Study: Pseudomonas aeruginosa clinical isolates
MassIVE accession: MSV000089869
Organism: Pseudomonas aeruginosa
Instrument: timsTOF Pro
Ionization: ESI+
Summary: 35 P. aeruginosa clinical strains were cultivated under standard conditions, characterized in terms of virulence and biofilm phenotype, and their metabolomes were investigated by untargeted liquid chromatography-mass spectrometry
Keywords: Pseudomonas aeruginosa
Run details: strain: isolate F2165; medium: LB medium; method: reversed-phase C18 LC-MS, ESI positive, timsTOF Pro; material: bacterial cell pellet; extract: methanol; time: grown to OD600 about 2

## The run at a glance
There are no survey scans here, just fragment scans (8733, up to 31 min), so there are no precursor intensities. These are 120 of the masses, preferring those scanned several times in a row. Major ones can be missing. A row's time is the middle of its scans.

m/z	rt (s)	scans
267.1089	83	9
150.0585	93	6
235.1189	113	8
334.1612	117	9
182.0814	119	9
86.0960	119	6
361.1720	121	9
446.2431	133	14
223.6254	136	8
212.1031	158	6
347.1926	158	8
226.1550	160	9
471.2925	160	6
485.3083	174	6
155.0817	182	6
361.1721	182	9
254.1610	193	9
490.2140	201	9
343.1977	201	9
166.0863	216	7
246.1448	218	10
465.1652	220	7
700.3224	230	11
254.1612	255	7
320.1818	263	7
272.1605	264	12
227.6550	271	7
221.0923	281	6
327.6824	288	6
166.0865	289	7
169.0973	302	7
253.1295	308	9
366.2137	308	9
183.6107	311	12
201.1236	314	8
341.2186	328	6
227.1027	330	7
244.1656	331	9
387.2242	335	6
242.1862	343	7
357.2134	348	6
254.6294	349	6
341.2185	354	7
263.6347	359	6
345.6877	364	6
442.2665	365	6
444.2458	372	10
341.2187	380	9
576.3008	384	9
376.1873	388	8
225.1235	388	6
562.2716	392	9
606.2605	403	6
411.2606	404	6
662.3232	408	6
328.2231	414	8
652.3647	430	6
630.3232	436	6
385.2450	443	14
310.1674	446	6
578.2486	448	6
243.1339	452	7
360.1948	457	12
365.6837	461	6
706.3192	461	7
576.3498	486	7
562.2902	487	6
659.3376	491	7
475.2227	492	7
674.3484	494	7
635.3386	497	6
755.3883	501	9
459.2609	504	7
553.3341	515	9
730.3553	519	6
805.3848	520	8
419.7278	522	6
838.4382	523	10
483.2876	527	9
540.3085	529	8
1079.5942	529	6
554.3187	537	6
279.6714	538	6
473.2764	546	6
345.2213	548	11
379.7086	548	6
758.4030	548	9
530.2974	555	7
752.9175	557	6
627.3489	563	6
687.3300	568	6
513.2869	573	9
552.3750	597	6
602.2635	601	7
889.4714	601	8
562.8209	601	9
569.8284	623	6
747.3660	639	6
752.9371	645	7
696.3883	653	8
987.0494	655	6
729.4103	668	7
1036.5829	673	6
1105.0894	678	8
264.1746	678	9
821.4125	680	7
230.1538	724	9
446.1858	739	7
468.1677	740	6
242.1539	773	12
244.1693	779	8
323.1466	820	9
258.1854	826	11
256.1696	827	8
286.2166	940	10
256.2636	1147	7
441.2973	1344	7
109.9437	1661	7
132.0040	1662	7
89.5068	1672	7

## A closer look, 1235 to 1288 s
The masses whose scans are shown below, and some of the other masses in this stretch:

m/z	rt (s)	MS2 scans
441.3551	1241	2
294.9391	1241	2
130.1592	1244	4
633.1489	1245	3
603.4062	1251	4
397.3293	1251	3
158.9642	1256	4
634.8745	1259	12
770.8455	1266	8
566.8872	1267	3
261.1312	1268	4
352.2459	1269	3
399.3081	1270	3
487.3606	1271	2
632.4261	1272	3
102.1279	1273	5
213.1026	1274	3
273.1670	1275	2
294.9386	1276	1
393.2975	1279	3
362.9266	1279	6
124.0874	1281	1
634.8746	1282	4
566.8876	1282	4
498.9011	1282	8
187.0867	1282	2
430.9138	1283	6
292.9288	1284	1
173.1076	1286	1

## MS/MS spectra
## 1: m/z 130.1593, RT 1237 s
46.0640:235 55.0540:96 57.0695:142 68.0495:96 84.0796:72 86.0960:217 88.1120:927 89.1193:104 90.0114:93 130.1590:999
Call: Composition C8H20N+; not identified further.
Peak assignments: 55.0540 = C4H7+; 57.0695 = C4H9+ (C4H11N lost); 86.0960 = C5H12N+ (C3H8 lost); 88.1120 = C5H14N+ (C3H6 lost); 130.1590 = C8H20N+ (precursor)

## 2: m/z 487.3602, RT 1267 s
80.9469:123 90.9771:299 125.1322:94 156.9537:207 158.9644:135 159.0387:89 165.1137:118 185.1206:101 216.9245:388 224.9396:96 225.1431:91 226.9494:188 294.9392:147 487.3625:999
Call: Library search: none. No formula scored well. Small ions: 165.1137 C8H13N4+, 125.1322 C9H17+.

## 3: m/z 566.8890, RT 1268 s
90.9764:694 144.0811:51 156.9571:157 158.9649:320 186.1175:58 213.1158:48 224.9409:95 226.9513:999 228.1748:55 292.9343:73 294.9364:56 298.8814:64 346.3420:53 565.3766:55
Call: Likely salt cluster ion.

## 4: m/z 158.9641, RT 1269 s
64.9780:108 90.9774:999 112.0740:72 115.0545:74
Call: Likely salt cluster ion.

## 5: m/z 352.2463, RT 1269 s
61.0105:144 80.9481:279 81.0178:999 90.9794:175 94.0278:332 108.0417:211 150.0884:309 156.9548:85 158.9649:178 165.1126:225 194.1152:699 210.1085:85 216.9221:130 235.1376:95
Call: C18H35NNaO4+; most likely C18H35NO4 as [M+Na]+. No structure assigned. This scan alone may not settle the call.
Candidates for C18H35NO4 [M+Na]+, with the chance of each: CCCCCCCCC1OOC(CCCCCCCC(N)=O)O1 (in silico) (0.11); not listed (0.89)
Peak assignments: 108.0417 = C4H7NNaO+; 150.0884 = C7H13NNaO+; 165.1126 = C7H17O4+ (C11H18NNa lost); 194.1152 = C9H17NNaO2+ (C9H18O2 lost)

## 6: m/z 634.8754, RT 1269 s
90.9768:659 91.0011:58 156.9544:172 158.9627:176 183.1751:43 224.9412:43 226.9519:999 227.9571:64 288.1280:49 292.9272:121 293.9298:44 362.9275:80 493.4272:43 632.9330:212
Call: Likely salt cluster ion.

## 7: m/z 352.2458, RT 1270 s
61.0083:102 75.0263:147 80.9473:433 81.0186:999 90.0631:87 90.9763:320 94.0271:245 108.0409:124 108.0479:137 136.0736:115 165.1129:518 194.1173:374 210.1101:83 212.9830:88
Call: C18H35NNaO4+; most likely C18H35NO4 as [M+Na]+. No structure assigned. This scan alone may not settle the call.
Candidates for C18H35NO4 [M+Na]+, with the chance of each: CCCCCCCCC1OOC(CCCCCCCC(N)=O)O1 (in silico) (0.14); not listed (0.86)
Peak assignments: 94.0271 = C3H5NNaO+; 136.0736 = C6H11NNaO+; 165.1129 = C7H17O4+ (C11H18NNa lost); 210.1101 = C9H17NNaO3+ (C9H18O lost)

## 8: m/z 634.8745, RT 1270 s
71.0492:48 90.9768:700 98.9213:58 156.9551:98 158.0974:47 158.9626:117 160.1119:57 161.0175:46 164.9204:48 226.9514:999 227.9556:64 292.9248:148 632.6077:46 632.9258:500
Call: Likely salt cluster ion.

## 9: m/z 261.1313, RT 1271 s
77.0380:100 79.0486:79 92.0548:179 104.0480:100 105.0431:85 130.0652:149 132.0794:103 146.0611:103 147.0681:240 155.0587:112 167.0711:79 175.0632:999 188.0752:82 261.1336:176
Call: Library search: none. No formula scored well. Small ions: 77.0380 C6H5+.

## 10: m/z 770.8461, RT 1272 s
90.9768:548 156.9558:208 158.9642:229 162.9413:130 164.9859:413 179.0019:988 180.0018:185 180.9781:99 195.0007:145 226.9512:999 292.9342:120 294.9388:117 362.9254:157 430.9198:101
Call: Likely salt cluster ion.

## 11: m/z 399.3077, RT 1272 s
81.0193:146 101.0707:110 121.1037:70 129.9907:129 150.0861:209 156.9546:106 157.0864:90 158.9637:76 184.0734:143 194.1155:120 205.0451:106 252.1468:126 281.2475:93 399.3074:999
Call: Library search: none. No formula scored well. Small ions: 157.0864 C8H13O3+, 101.0707 C4H9N2O+.

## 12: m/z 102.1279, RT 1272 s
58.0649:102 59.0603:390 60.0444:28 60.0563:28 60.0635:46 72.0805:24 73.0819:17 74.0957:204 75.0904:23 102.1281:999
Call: Composition C6H16N+; not identified further.

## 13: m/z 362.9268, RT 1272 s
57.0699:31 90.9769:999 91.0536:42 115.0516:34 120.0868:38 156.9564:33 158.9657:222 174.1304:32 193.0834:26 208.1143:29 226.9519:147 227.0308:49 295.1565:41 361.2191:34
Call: Likely salt cluster ion.

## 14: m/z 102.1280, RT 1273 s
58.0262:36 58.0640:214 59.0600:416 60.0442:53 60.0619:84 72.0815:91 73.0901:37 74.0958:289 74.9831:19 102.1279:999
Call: Composition C6H16N+; not identified further.

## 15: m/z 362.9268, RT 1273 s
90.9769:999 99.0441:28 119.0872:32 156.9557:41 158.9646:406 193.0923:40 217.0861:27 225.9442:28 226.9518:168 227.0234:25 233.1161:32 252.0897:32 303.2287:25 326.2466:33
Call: Likely salt cluster ion.

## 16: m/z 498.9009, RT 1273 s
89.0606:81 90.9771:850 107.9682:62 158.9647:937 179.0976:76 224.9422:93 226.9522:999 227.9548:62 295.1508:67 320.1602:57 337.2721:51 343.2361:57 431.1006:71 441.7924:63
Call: Likely salt cluster ion.

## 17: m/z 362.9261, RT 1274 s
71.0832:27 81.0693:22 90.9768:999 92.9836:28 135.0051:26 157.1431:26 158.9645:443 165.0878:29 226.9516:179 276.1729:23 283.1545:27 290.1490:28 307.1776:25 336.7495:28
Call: Likely salt cluster ion.

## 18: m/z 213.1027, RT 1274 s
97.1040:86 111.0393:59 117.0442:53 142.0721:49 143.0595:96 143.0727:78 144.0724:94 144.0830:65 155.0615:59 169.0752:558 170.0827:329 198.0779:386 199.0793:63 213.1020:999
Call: Tentative composition C13H13N2O+. This scan alone may not settle the call.

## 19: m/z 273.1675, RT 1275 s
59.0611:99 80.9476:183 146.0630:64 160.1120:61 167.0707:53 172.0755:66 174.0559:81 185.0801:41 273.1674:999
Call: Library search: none. No formula scored well. Small ions: 160.1120 C11H14N+, 59.0611 C2H7N2+.

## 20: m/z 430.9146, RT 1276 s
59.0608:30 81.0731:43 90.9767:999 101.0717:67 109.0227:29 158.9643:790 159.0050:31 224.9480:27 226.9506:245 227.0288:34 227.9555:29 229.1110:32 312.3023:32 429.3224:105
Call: Likely salt cluster ion.

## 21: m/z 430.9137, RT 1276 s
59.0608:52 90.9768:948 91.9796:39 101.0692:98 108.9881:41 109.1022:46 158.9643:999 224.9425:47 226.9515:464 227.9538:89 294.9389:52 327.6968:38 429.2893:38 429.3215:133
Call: Likely salt cluster ion.

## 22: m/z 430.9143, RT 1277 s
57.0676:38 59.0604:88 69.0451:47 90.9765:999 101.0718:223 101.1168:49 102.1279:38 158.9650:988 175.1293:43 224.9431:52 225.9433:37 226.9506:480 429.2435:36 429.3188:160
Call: Likely salt cluster ion.

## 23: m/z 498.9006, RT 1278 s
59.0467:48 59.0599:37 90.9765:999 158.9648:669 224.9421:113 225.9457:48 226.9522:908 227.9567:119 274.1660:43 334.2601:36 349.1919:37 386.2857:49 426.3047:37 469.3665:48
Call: Likely salt cluster ion.

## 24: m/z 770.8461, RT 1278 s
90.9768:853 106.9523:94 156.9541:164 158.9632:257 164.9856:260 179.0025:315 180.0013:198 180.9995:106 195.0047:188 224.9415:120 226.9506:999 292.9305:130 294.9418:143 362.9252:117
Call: Likely salt cluster ion.

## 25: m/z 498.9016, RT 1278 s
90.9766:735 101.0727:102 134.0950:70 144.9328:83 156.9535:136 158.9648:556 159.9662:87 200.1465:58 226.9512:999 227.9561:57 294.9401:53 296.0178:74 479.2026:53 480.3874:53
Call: Likely salt cluster ion.

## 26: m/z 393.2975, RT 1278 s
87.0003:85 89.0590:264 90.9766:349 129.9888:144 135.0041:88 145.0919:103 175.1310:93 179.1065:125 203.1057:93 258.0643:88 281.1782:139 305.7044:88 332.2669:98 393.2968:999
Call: Tentative composition C22H42NaO4+. This scan alone may not settle the call.

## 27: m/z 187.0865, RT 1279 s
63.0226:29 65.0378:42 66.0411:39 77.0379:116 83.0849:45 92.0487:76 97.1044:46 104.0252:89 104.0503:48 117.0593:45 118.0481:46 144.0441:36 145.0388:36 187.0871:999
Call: C11H11N2O+; most likely C11H10N2O as [M+H]+. No structure assigned.
Candidates for C11H10N2O [M+H]+, with the chance of each: [O-]C1=CC=CC2c3cccc[n+]3CN12 (0.06); C(=Nc1ccco1)Nc1ccccc1 (in silico) (0.04); not listed (0.90)
Peak assignments: 63.0226 = C5H3+ (C6H8N2O lost); 65.0378 = C5H5+ (C6H6N2O lost); 77.0379 = C6H5+ (C5H6N2O lost); 92.0487 = C6H6N+ (C5H5NO lost); 104.0252 = C7H4O+•; 104.0503 = C7H6N+ (C4H5NO lost); 144.0441 = C9H6NO+ (C2H5N lost); 187.0871 = C11H11N2O+ (precursor)

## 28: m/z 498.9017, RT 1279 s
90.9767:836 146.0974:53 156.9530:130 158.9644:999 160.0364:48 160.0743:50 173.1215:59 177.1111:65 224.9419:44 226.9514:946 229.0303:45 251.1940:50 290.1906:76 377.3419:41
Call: Likely salt cluster ion.

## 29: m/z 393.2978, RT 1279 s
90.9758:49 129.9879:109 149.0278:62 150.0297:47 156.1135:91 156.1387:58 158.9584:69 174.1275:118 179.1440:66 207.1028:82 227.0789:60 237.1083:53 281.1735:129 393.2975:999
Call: Tentative composition C22H42NaO4+. This scan alone may not settle the call.

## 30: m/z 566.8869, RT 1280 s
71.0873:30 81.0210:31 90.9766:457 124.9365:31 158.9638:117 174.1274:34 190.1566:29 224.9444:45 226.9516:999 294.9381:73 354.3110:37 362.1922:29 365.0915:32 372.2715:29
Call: Likely salt cluster ion.

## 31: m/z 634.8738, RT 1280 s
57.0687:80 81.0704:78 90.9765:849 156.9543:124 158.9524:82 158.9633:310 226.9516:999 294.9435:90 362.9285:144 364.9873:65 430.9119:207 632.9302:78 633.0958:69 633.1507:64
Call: Likely salt cluster ion.

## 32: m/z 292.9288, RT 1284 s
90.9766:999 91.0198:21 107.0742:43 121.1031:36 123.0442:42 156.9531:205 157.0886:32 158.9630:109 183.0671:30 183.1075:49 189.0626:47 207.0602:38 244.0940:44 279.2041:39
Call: Likely inorganic or metal-containing ion.

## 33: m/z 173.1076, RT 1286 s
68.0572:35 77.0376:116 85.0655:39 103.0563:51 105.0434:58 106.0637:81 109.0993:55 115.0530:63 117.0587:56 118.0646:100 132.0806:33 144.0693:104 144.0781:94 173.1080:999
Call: Tentative composition C11H13N2+.

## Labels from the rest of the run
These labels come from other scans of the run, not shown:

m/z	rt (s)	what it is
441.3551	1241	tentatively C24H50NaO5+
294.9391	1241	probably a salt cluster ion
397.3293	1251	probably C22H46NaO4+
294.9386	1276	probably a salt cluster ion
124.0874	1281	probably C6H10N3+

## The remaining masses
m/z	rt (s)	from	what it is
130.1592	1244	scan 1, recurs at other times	C8H20N+ (perhaps background, or a peak's tail)
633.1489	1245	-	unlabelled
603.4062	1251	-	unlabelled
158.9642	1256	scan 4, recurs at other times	probably a salt cluster ion (perhaps background, or a peak's tail)
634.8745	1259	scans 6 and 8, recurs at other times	probably a salt cluster ion (perhaps background, or a peak's tail)
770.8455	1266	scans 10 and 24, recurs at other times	probably a salt cluster ion (perhaps background, or a peak's tail)
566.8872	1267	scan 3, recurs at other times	probably a salt cluster ion (perhaps background, or a peak's tail)
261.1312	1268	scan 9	unlabelled
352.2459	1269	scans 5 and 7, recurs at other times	probably C18H35NO4 [M+Na]+ (perhaps background, or a peak's tail)
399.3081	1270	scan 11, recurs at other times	unlabelled (perhaps background, or a peak's tail)
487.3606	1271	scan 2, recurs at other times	unlabelled (perhaps background, or a peak's tail)
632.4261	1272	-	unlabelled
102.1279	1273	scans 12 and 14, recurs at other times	probably C6H16N+ (perhaps background, or a peak's tail)
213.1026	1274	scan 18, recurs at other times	tentatively C13H13N2O+ (perhaps background, or a peak's tail)
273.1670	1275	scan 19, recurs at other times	unlabelled (perhaps background, or a peak's tail)
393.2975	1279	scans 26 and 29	tentatively C22H42NaO4+
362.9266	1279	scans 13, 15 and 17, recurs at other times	probably a salt cluster ion (perhaps background, or a peak's tail)
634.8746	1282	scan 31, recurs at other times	probably a salt cluster ion (perhaps background, or a peak's tail)
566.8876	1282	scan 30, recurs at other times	probably a salt cluster ion (perhaps background, or a peak's tail)
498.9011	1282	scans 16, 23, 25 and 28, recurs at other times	probably a salt cluster ion (perhaps background, or a peak's tail)
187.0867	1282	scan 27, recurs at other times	probably C11H10N2O [M+H]+ (perhaps background, or a peak's tail)
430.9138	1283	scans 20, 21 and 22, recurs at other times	probably a salt cluster ion (perhaps background, or a peak's tail)
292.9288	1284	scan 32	probably an inorganic or metal-containing ion
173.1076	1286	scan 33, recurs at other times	tentatively C11H13N2+ (perhaps background, or a peak's tail)